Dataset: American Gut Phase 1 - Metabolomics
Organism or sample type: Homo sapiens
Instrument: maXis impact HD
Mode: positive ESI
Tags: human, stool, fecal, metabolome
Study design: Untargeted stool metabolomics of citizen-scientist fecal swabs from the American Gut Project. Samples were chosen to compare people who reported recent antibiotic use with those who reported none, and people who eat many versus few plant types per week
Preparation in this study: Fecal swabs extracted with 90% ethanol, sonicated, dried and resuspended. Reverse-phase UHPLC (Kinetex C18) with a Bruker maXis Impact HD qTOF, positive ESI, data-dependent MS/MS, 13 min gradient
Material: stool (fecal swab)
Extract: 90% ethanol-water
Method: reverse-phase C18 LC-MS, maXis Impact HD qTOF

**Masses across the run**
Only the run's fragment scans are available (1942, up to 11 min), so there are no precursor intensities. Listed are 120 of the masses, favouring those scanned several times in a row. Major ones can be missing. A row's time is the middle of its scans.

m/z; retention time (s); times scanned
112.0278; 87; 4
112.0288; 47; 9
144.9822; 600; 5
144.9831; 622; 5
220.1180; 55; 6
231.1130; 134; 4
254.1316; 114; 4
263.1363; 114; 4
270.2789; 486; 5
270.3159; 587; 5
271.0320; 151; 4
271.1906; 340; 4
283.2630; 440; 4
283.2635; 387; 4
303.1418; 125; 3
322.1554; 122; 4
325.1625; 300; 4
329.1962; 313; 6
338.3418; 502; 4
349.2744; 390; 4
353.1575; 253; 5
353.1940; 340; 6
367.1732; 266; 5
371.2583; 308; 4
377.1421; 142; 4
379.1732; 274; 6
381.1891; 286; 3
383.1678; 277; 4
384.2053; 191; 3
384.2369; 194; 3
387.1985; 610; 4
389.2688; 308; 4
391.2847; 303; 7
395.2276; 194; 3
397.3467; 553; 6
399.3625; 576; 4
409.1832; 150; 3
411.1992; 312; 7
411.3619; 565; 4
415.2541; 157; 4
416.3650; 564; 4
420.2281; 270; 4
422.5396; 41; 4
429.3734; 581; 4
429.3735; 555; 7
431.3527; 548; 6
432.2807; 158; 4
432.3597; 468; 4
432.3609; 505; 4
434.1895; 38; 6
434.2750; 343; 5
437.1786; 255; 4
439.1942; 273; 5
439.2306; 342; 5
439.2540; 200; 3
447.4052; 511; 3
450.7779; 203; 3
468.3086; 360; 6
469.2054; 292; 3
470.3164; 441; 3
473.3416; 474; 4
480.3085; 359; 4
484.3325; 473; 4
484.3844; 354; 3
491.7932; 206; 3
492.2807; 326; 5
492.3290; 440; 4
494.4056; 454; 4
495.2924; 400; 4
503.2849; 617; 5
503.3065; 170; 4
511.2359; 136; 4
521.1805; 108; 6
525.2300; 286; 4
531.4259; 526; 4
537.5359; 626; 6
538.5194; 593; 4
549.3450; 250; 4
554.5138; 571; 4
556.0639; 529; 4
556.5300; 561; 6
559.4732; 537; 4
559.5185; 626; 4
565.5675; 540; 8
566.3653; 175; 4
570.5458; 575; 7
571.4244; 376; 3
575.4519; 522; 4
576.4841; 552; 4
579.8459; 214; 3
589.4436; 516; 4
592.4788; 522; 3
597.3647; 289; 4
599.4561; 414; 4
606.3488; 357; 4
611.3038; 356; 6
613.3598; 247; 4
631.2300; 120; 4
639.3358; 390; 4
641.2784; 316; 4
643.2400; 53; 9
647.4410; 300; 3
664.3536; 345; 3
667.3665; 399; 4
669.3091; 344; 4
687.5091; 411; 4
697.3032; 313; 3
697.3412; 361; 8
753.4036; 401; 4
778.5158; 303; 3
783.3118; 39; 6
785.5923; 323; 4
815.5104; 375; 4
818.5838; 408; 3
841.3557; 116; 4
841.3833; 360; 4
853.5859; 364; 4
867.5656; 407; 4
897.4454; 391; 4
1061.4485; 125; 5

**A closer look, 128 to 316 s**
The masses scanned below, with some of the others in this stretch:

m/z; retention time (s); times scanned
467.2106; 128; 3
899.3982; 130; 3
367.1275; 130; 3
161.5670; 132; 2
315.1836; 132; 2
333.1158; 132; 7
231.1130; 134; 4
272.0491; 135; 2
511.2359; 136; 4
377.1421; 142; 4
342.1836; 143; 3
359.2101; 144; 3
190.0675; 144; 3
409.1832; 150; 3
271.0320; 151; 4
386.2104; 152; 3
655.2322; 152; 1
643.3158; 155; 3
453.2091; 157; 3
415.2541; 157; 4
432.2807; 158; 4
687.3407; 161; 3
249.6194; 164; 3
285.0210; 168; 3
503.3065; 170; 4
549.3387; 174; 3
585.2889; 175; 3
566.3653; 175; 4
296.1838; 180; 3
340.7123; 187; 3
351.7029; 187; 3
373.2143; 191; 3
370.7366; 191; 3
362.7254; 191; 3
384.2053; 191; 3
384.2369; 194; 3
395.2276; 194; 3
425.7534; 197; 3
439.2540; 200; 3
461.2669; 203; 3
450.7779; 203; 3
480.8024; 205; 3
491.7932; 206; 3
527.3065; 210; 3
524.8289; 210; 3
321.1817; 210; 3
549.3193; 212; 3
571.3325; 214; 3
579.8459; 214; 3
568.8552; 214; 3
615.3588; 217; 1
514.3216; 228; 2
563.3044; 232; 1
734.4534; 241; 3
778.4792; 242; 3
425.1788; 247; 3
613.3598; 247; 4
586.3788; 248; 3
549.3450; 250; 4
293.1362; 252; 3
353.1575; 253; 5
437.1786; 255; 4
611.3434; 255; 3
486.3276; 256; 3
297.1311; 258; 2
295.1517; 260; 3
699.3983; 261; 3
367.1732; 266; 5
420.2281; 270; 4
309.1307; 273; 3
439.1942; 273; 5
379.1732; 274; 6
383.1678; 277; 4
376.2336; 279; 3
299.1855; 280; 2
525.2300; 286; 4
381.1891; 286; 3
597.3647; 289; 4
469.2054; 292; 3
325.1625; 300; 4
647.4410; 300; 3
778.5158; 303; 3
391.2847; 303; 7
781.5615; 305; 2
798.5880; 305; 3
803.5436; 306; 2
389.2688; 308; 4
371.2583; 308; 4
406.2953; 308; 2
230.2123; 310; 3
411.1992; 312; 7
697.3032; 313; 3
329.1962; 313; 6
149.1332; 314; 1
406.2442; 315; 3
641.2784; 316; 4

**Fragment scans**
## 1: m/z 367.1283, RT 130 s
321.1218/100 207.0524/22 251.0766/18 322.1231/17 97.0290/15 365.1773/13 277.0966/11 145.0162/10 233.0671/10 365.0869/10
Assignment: Best ion formula, uncertain: C20H19N2O5+. This scan alone may not settle the call.

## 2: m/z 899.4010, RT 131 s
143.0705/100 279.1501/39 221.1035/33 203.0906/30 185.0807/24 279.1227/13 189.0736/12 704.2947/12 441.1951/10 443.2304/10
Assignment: Small ions: 143.0705 C7H11O3+. No formula scored well. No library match.

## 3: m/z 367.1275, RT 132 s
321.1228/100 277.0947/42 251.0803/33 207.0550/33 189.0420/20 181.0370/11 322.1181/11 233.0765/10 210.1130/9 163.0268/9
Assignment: Best ion formula, uncertain: C20H19N2O5+. This scan alone may not settle the call.
Peak assignments:
321.1228 = C19H17N2O3+
277.0947 = C14H15NO5+•
207.0550 = C13H7N2O+
189.0420 = C10H7NO3+•
181.0370 = C8H7NO4+•

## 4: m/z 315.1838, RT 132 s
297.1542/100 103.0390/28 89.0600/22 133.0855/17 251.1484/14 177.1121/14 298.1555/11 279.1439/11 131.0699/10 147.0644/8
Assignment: Likely magnesium adduct ion: MgC15H31O3S+.

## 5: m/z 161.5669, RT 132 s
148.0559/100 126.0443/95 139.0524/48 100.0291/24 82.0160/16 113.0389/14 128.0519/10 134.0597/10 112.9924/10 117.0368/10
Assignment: No formula scored well. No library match.

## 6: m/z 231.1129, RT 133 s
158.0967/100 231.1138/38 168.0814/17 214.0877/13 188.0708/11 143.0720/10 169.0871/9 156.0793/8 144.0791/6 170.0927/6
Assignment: [M+H]+ of C13H14N2O2, probably Tetrahydroharman-3-carboxylic acid, CC1NC(C(=O)O)Cc2c1[nH]c1ccccc21. Likely class: Harmala alkaloids. This scan alone may not settle the call.
Peak assignments:
231.1138 = precursor
188.0708 = C11H10NO2+
168.0814 = C12H10N+
158.0967 = C11H12N+
Chance of each structure for C13H14N2O2 [M+H]+:
0.80 Tetrahydroharman-3-carboxylic acid, CC1NC(C(=O)O)Cc2c1[nH]c1ccccc21
0.20 none of these

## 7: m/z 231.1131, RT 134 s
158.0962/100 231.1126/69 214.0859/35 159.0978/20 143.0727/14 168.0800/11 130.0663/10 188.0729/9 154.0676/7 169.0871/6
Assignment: [M+H]+ of C13H14N2O2, probably Tetrahydroharman-3-carboxylic acid, CC1NC(C(=O)O)Cc2c1[nH]c1ccccc21. Likely class: Harmala alkaloids. This scan alone may not settle the call.
Peak assignments:
231.1126 = precursor
214.0859 = C13H12NO2+
168.0800 = C12H10N+
158.0962 = C11H12N+
143.0727 = C10H9N+•
Chance of each structure for C13H14N2O2 [M+H]+:
0.80 Tetrahydroharman-3-carboxylic acid, CC1NC(C(=O)O)Cc2c1[nH]c1ccccc21
0.20 none of these

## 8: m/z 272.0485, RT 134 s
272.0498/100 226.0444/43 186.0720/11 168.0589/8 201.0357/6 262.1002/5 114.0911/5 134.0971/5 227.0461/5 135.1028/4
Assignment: Tentatively O=C(O)C1CSc2ncc3c4ccccc4nc-3n21 (C13H9N3O2S, [M+H]+). This scan alone may not settle the call.
Peak assignments:
272.0498 = precursor
226.0444 = C12H8N3S+
201.0357 = C10H7N3S+•
Chance of each structure for C13H9N3O2S [M+H]+:
0.69 O=C(O)C1CSc2ncc3c4ccccc4nc-3n21
0.31 none of these

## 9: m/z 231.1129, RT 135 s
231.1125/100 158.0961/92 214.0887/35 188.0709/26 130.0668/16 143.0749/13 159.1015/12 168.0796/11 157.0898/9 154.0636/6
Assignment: [M+H]+ of C13H14N2O2, probably Tetrahydroharman-3-carboxylic acid, CC1NC(C(=O)O)Cc2c1[nH]c1ccccc21. Likely class: Harmala alkaloids. This scan alone may not settle the call.
Peak assignments:
231.1125 = precursor
188.0709 = C11H10NO2+
158.0961 = C11H12N+
Chance of each structure for C13H14N2O2 [M+H]+:
0.80 Tetrahydroharman-3-carboxylic acid, CC1NC(C(=O)O)Cc2c1[nH]c1ccccc21
0.20 none of these

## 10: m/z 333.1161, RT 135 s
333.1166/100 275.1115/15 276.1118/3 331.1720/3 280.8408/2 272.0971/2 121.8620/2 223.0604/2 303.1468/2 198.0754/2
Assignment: Best ion formula, uncertain: C12H22NaO9+. This scan alone may not settle the call.

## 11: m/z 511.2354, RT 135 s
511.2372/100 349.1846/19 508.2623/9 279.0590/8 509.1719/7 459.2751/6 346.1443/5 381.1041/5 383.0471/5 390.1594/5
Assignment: Best ion formula, uncertain: C20H40NaO13+. This ion alone may not settle the call.

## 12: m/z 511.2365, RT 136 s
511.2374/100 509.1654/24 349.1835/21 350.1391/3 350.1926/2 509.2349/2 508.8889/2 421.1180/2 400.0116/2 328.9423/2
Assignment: Best ion formula, uncertain: C20H40NaO13+. This ion alone may not settle the call.

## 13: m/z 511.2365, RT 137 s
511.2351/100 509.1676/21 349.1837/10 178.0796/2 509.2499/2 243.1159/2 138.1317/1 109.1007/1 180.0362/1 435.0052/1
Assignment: Best ion formula, uncertain: C20H40NaO13+. This ion alone may not settle the call.

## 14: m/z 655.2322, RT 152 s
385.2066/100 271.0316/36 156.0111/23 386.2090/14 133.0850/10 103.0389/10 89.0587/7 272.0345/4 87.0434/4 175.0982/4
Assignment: Ion C32H34F3N6O4S+; neutral C32H33F3N6O4S, RDBE 18; structure open.
Peak assignments:
103.0389 = C4H7O3+

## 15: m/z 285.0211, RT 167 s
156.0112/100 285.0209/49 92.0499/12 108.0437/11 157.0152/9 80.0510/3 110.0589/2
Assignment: [M+H]+, C10H9ClN4O2S, Nc1ccc(S(=O)(=O)Nc2ccc(Cl)nn2)cc1, Sulfachloropyridazine [level 2] Alternative with the same formula: Sulfaclozine (Nc1ccc(S(=O)(=O)Nc2cncc(Cl)n2)cc1). (Benzene and substituted derivatives).
Peak assignments:
285.0209 = precursor
156.0112 = C6H6NO2S+
108.0437 = C6H6NO+
92.0499 = C6H6N+

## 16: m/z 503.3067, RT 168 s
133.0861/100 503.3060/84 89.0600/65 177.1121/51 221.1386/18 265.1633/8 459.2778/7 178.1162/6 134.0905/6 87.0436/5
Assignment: Putatively undecaethylene glycol (C22H46O12, [M+H]+): OCCOCCOCCOCCOCCOCCOCCOCCOCCOCCOCCO. (Organooxygen compounds).
Peak assignments:
503.3060 = precursor
221.1386 = C10H21O5+ (*CCOCCOCCOCCOCCO)
177.1121 = C8H17O4+ (*CCOCCOCCOCCO)
89.0600 = C4H9O2+ (*CCOCCO)
87.0436 = C4H7O2+

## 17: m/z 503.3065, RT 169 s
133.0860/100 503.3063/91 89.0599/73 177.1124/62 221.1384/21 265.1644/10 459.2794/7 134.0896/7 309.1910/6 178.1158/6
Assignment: [M+H]+, C22H46O12, C(COCCOCCOCCO)OCCOCCOCCOCCOCCOCCOCCO, undecaethylene glycol [level 2]. Belongs to Organic oxygen compounds > Organooxygen compounds.
Peak assignments:
503.3063 = precursor
265.1644 = C12H25O6+ (*CCOCCOCCOCCOCCOCCO)
221.1384 = C10H21O5+ (*CCOCCOCCOCCOCCO)
177.1124 = C8H17O4+ (*CCOCCOCCOCCO)
89.0599 = C4H9O2+ (*CCOCCO)

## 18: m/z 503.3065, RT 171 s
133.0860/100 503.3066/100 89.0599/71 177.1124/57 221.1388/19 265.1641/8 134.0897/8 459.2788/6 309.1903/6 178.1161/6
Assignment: [M+H]+, C22H46O12, OCCOCCOCCOCCOCCOCCOCCOCCOCCOCCOCCO, undecaethylene glycol [level 2] Isomers are not excluded. Belongs to Organic oxygen compounds > Organooxygen compounds.
Peak assignments:
503.3066 = precursor
265.1641 = C12H25O6+ (*CCOCCOCCOCCOCCOCCO)
221.1388 = C10H21O5+ (*CCOCCOCCOCCOCCO)
177.1124 = C8H17O4+ (*CCOCCOCCOCCO)
89.0599 = C4H9O2+ (*CCOCCO)

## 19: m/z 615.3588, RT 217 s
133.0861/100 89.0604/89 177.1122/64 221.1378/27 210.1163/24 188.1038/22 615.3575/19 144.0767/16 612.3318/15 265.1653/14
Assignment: Ion formula C28H55O14+; adduct and structure open. This ion alone may not settle the call.
Peak assignments:
615.3575 = precursor
265.1653 = C12H25O6+
221.1378 = C10H21O5+
177.1122 = C8H17O4+
89.0604 = C4H9O2+

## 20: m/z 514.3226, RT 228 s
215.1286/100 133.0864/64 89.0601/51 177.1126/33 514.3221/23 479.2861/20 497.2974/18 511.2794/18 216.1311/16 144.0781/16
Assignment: Likely formula C23H44O11 ([M+NH4]+, ion C23H48NO11+).
Peak assignments:
514.3221 = precursor
497.2974 = C23H45O11+
479.2861 = C23H43O10+
215.1286 = C11H19O4+
177.1126 = C8H17O4+
89.0601 = C4H9O2+
Chance of each structure for C23H44O11 [M+NH4]+:
0.18 O=C(O)CCCCCCCC(=O)OCCOCCOCCOCCOCCOCCOCCO (in silico)
0.82 none of these

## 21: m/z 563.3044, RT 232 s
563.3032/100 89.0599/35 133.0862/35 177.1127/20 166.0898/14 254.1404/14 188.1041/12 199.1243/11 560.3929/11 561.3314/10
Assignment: Likely formula C25H48O12 ([M+Na]+, ion C25H48NaO12+). This ion alone may not settle the call.
Peak assignments:
563.3032 = precursor
177.1127 = C8H17O4+
89.0599 = C4H9O2+

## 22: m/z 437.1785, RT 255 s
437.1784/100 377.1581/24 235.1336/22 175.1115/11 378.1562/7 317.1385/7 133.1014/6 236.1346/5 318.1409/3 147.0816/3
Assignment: Likely formula C20H30O9 ([M+Na]+, ion C20H30NaO9+). Likely class: Carboxylic acids and derivatives.
Peak assignments:
437.1784 = precursor
377.1581 = C18H26NaO7+
317.1385 = C18H21O5+
235.1336 = C14H19O3+
175.1115 = C12H15O+
Chance of each structure for C20H30O9 [M+Na]+:
0.11 C=C(CCOC(C)=O)CC1CC(OC(C)=O)C(OC(C)=O)C(CCOC(C)=O)O1
0.09 CC(=O)OC(C)CC(CC(CC1CC2CC(CC(=O)O2)O1)OC(C)=O)OC(C)=O (in silico)
0.05 CC(=O)OC(C)CC(CC(CC1CC(OC(C)=O)C=CO1)OC(C)=O)OC(C)=O (in silico)
0.04 C=CC(CC(COC(C)=O)OC(C)=O)OC(C=C)CC(COC(C)=O)OC(C)=O
0.71 none of these

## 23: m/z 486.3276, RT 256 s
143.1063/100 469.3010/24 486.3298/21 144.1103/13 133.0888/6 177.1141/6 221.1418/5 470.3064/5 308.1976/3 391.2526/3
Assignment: Likely formula C22H44O10 ([M+NH4]+, ion C22H48NO10+).
Peak assignments:
486.3298 = precursor
469.3010 = C22H45O10+
143.1063 = C8H15O2+
Chance of each structure for C22H44O10 [M+NH4]+:
0.45 CCCCCC(=O)OCCOCCOCCOCCOCCOCCOCCOCCO
0.55 none of these

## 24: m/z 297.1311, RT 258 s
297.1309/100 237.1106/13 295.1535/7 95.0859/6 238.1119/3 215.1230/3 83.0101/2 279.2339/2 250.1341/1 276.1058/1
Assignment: Ion formula C13H22NaO6+; adduct and structure open.
Peak assignments:
297.1309 = precursor
237.1106 = C11H18NaO4+
95.0859 = C7H11+
83.0101 = C2H4NaO2+
Chance of each structure for C13H22O6 [M+Na]+:
0.11 4,7-diacetyloxyheptyl acetate, CC(=O)OCCCC(CCCOC(C)=O)OC(C)=O
0.06 (4-acetyloxy-3-hydroxy-6-propyloxan-2-yl)methyl acetate, CCCC1CC(OC(C)=O)C(O)C(COC(C)=O)O1
0.04 CC(=O)OCCCCC(OC(C)=O)C(C)OC(C)=O (in silico)
0.79 none of these

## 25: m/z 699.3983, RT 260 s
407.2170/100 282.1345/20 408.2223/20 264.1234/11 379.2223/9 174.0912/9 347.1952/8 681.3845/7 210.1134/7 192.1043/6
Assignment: Level 4: C36H52F2N8O2S | [M+H]+.
Peak assignments:
407.2170 = C22H32FN2O2S+

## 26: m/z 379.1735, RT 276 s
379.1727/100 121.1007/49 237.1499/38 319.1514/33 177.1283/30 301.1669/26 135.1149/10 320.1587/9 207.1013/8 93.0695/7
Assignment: Likely formula C18H28O7 ([M+Na]+, ion C18H28NaO7+). Likely class: Carboxylic acids and derivatives.
Peak assignments:
379.1727 = precursor
320.1587 = C16H25NaO5+•
319.1514 = C16H24NaO5+
207.1013 = C12H15O3+
177.1283 = C12H17O+
121.1007 = C9H13+
93.0695 = C7H9+

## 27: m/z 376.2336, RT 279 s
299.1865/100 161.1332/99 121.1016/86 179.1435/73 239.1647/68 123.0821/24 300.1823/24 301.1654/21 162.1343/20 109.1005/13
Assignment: Likely formula C18H30O7 ([M+NH4]+, ion C18H34NO7+).
Peak assignments:
301.1654 = C15H25O6+
299.1865 = C16H27O5+
239.1647 = C14H23O3+
179.1435 = C12H19O+
161.1332 = C12H17+
121.1016 = C9H13+
109.1005 = C8H13+

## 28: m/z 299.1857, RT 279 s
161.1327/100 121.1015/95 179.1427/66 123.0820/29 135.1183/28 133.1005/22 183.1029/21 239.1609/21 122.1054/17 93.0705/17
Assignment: Ion formula C16H27O5+; adduct and structure open.
Peak assignments:
179.1427 = C12H19O+
161.1327 = C12H17+
121.1015 = C9H13+
93.0705 = C7H9+
Chance of each structure for C16H26O5 [M+H]+:
0.31 CC(=O)OCCCC(=O)C1(C)CC(OC(C)=O)CC1(C)C
0.13 COC1OC(OC(C)=O)C23OCCC2C(C)CCC3C1C
0.09 CC(=O)OCCCC12OC1(C)CC(OC(C)=O)CC2(C)C
0.47 none of these

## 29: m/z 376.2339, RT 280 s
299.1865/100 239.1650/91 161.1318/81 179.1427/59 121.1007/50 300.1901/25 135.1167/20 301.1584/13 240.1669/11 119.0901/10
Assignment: Likely formula C18H30O7 ([M+NH4]+, ion C18H34NO7+).
Peak assignments:
299.1865 = C16H27O5+
239.1650 = C14H23O3+
179.1427 = C12H19O+
161.1318 = C12H17+
135.1167 = C10H15+
121.1007 = C9H13+

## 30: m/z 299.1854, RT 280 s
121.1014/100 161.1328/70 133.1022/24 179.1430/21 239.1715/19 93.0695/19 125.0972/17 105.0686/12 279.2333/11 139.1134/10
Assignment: Ion formula C16H27O5+; adduct and structure open.
Peak assignments:
179.1430 = C12H19O+
161.1328 = C12H17+
121.1014 = C9H13+
93.0695 = C7H9+
Chance of each structure for C16H26O5 [M+H]+:
0.19 COC1OC(OC(C)=O)C23OCCC2C(C)CCC3C1C
0.81 none of these

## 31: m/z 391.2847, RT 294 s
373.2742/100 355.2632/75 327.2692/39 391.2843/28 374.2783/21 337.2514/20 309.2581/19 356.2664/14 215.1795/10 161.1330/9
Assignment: Formula C24H38O4, ion [M+H]+. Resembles 12-Ketolithocholic acid (CC(CCC(=O)O)C1CCC2C3CCC4CC(O)CCC4(C)C3CC(=O)C12C) but not peak for peak; possibly an isomer. Class: Lipids and lipid-like molecules > Steroids and steroid derivatives.
Peak assignments:
391.2843 = precursor
373.2742 = C24H37O3+
355.2632 = C24H35O2+
327.2692 = C23H35O+
309.2581 = C23H33+
215.1795 = C16H23+
161.1330 = C12H17+

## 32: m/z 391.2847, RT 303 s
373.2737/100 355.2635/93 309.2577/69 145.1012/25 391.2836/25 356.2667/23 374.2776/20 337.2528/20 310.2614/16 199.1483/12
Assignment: Level 3: C24H38O4 | [M+H]+ | 12-Ketolithocholic acid or isomer | CC(CCC(=O)O)C1CCC2C3CCC4CC(O)CCC4(C)C3CC(=O)C12C. Belongs to Steroids and steroid derivatives.
Peak assignments:
391.2836 = precursor
373.2737 = C24H37O3+
355.2635 = C24H35O2+
337.2528 = C24H33O+
309.2577 = C23H33+
199.1483 = C15H19+
145.1012 = C11H13+

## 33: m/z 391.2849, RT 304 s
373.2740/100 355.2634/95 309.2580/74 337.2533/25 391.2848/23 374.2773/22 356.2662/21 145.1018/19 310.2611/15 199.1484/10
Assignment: [M+H]+, C24H38O4, CC(CCC(=O)O)C1CCC2C3CCC4CC(O)CCC4(C)C3CC(=O)C12C, 12-Ketolithocholic acid [level 2]. (Lipids and lipid-like molecules / Steroids and steroid derivatives).
Peak assignments:
391.2848 = precursor
373.2740 = C24H37O3+
355.2634 = C24H35O2+
337.2533 = C24H33O+
309.2580 = C23H33+
199.1484 = C15H19+
145.1018 = C11H13+

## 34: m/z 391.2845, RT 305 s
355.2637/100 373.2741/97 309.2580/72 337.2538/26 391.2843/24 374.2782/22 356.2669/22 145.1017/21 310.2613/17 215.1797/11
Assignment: [M+H]+ of 12-Ketolithocholic acid (C24H38O4); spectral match. C12(C)CCC(O)CC1CCC1C2CC(=O)C2(C)C(C(C)CCC(=O)O)CCC12. Compound class: Lipids and lipid-like molecules > Steroids and steroid derivatives.
Peak assignments:
391.2843 = precursor
373.2741 = C24H37O3+
355.2637 = C24H35O2+
337.2538 = C24H33O+
309.2580 = C23H33+
215.1797 = C16H23+
145.1017 = C11H13+

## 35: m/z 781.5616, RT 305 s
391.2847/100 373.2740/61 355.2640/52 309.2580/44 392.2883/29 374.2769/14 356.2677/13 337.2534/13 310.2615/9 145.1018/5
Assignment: Elutes with scan 33, and the two masses fit one molecule, C24H38O4, as [M+H]+ there and [2M+H]+ here. That would make the ion C48H77O8+.
Peak assignments:
391.2847 = C24H39O4+
373.2740 = C24H37O3+
355.2640 = C24H35O2+
337.2534 = C24H33O+
309.2580 = C23H33+
145.1018 = C11H13+

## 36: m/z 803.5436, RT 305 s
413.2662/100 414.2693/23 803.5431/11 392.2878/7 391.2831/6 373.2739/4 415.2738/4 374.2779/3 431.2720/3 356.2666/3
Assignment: Elutes with scan 33, and together they fit one molecule, C24H38O4, as [M+H]+ there and [2M+Na]+ here. That would make the ion C48H76NaO8+.
Peak assignments:
803.5431 = precursor
413.2662 = C24H38NaO4+
391.2831 = C22H40NaO4+
373.2739 = C24H37O3+

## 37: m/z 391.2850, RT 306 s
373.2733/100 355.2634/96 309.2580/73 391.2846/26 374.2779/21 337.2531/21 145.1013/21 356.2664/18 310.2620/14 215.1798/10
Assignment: C24H38O4, seen as [M+H]+. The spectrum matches 12-Ketolithocholic acid, CC(CCC(=O)O)C1CCC2C3CCC4CC(O)CCC4(C)C3CC(=O)C12C (MSI level 2). Belongs to Steroids and steroid derivatives.
Peak assignments:
391.2846 = precursor
373.2733 = C24H37O3+
355.2634 = C24H35O2+
337.2531 = C24H33O+
309.2580 = C23H33+
215.1798 = C16H23+
145.1013 = C11H13+

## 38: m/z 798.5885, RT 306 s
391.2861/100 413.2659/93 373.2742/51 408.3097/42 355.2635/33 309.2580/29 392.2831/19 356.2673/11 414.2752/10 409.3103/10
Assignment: Elutes with scan 33, and together they fit one molecule, C24H38O4, as [M+H]+ there and [2M+NH4]+ here. The ion is then C48H80NO8+.
Peak assignments:
391.2861 = C27H37NO+•
373.2742 = C24H37O3+
355.2635 = C24H35O2+
309.2580 = C23H33+

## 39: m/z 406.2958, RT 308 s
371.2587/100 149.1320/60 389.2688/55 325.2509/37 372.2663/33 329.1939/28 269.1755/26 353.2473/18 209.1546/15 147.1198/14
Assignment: Likely formula C24H36O4 ([M+NH4]+, ion C24H40NO4+). Likely class: Steroids and steroid derivatives.
Peak assignments:
389.2688 = C24H37O4+
372.2663 = C24H36O3+•
371.2587 = C24H35O3+
353.2473 = C24H33O2+
269.1755 = C15H25O4+
209.1546 = C13H21O2+
149.1320 = C11H17+
Chance of each structure for C24H36O4 [M+NH4]+:
0.40 3,12-Diketocholanic acid, CC(CCC(=O)O)C1CCC2C3CCC4CC(=O)CCC4(C)C3CC(=O)C12C
0.03 3,7-Diketocholanic acid, CC(CCC(=O)O)C1CCC2C3C(=O)CC4CC(=O)CCC4(C)C3CCC12C
0.57 none of these

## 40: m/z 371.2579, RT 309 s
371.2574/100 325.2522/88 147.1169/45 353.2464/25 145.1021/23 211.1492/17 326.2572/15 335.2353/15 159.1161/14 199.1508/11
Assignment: Appears at about the same time as scan 39, and together they fit one molecule, C24H36O4, as [M+NH4]+ there and [M+H-H2O]+ here. The ion is then C24H35O3+.
Peak assignments:
371.2574 = precursor
325.2522 = C23H33O+
211.1492 = C16H19+
159.1161 = C12H15+
147.1169 = C11H15+
145.1021 = C11H13+

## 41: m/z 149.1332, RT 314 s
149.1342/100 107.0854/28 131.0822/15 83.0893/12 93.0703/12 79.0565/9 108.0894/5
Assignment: Mass differences fit C3H6 to 107.0854, C4H8 to 93.0703. Small ions: 107.0854 C8H11+, 93.0703 C7H9+. No formula scored well. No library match.

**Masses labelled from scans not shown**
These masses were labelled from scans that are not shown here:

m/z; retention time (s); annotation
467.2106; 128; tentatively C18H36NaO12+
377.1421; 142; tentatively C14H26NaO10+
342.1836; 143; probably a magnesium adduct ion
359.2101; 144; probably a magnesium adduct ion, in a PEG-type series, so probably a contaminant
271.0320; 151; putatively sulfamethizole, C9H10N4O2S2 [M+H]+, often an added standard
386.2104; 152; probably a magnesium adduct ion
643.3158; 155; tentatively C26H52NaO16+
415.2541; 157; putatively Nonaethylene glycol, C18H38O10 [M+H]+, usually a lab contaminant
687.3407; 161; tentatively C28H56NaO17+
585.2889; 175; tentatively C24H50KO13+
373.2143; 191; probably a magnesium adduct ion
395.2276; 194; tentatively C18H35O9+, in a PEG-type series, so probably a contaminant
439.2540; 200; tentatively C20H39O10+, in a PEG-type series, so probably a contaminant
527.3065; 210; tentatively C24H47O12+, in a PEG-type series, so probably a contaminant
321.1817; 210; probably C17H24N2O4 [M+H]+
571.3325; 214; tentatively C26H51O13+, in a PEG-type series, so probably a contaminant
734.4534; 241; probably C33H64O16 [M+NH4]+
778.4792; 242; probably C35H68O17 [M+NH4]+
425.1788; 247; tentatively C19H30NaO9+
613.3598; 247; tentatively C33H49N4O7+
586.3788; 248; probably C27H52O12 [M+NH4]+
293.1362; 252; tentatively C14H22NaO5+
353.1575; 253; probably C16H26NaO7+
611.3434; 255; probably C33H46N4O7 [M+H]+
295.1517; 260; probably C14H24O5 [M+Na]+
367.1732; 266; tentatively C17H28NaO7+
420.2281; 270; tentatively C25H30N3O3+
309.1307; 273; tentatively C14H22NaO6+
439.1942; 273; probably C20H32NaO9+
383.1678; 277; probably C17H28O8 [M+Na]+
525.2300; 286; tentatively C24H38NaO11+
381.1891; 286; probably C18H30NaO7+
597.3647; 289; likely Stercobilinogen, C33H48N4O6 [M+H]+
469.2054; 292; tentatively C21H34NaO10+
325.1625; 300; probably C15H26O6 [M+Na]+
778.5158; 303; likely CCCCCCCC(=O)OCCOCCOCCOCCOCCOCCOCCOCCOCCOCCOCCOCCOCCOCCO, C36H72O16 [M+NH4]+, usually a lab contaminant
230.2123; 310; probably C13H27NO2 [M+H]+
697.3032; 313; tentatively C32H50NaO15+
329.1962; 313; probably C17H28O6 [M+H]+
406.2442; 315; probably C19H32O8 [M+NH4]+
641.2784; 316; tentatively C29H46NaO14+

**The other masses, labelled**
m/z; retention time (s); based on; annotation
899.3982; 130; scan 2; no label
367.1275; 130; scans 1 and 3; tentatively C20H19N2O5+
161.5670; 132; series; likely a PEG-type polymer or detergent, one of a series 44.026 Da apart in neutral mass
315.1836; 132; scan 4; probably a magnesium adduct ion, in a PEG-type series, so probably a contaminant
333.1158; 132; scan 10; tentatively C12H22NaO9+
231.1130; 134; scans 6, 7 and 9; likely Tetrahydroharman-3-carboxylic acid, C13H14N2O2 [M+H]+
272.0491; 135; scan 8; tentatively O=C(O)C1CSc2ncc3c4ccccc4nc-3n21, C13H9N3O2S [M+H]+
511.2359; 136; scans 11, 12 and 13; tentatively C20H40NaO13+
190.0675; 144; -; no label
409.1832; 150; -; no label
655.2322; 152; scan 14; C32H34F3N6O4S+
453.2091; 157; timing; probably [M+K]+ of the molecule that gives 415.2541 (putatively Nonaethylene glycol), usually a lab contaminant
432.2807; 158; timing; probably [M+NH4]+ of the molecule that gives 415.2541 (putatively Nonaethylene glycol), usually a lab contaminant
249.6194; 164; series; likely a PEG-type polymer or detergent, one of a series 44.026 Da apart in neutral mass
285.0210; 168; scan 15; putatively Sulfachloropyridazine or an isomer, C10H9ClN4O2S [M+H]+, often an added standard
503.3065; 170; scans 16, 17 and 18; putatively undecaethylene glycol, C22H46O12 [M+H]+, usually a lab contaminant
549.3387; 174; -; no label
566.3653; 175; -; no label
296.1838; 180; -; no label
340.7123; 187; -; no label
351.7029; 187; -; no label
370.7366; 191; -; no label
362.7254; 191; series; likely a PEG-type polymer or detergent, one of a series 44.026 Da apart in neutral mass
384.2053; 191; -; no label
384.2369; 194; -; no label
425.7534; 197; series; likely a PEG-type polymer or detergent, one of a series 44.026 Da apart in neutral mass
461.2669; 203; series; likely a PEG-type polymer or detergent, one of a series 44.026 Da apart in neutral mass
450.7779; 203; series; likely a PEG-type polymer or detergent, one of a series 44.026 Da apart in neutral mass
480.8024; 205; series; likely a PEG-type polymer or detergent, one of a series 44.026 Da apart in neutral mass
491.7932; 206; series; likely a PEG-type polymer or detergent, one of a series 44.026 Da apart in neutral mass
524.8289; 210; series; likely a PEG-type polymer or detergent, one of a series 44.026 Da apart in neutral mass
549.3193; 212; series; likely a PEG-type polymer or detergent, one of a series 44.026 Da apart in neutral mass
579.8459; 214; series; likely a PEG-type polymer or detergent, one of a series 44.026 Da apart in neutral mass
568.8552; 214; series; likely a PEG-type polymer or detergent, one of a series 44.026 Da apart in neutral mass
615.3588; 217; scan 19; probably C28H55O14+, in a PEG-type series, so probably a contaminant
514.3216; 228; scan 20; probably C23H44O11 [M+NH4]+
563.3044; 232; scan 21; probably C25H48O12 [M+Na]+, in a PEG-type series, so probably a contaminant
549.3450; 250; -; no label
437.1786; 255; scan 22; probably C20H30O9 [M+Na]+
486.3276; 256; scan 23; probably C22H44O10 [M+NH4]+
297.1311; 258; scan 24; C13H22NaO6+
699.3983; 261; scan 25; probably C36H52F2N8O2S [M+H]+
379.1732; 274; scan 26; probably C18H28O7 [M+Na]+
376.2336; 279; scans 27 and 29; probably C18H30O7 [M+NH4]+
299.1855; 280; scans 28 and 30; C16H27O5+
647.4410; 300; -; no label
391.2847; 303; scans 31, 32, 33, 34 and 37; putatively 12-Ketolithocholic acid, C24H38O4 [M+H]+
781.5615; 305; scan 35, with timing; probably [2M+H]+ of the molecule that gives 391.2847 (putatively 12-Ketolithocholic acid)
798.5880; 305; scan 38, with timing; probably [2M+NH4]+ of the molecule that gives 391.2847 (putatively 12-Ketolithocholic acid)
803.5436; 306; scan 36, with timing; probably [2M+Na]+ of the molecule that gives 391.2847 (putatively 12-Ketolithocholic acid)
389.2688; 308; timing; probably [M+H]+ of the molecule that gives 406.2953 (C24H36O4)
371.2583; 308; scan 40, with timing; probably [M+H-H2O]+ of the molecule that gives 406.2953 (C24H36O4)
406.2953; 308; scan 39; probably C24H36O4 [M+NH4]+
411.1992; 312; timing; probably [M+Na]+ of the molecule that gives 406.2442 (C19H32O8)
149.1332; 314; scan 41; no label

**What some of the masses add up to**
- At 157 s, 3 masses probably come from one molecule, putatively Nonaethylene glycol (C18H38O10), usually a lab contaminant: 415.2541 [M+H]+, 432.2807 [M+NH4]+ and 453.2091 [M+K]+.
- At 303 s, 4 masses probably come from one molecule, putatively 12-Ketolithocholic acid (C24H38O4): 391.2847 [M+H]+, 781.5615 [2M+H]+, 803.5436 [2M+Na]+ and 798.5880 [2M+NH4]+.
- At 308 s, 3 masses probably come from one molecule, C24H36O4: 406.2953 [M+NH4]+, 389.2688 [M+H]+ and 371.2583 [M+H-H2O]+.
- At 315 s, 2 masses probably come from one molecule, C19H32O8: 406.2442 [M+NH4]+ and 411.1992 [M+Na]+.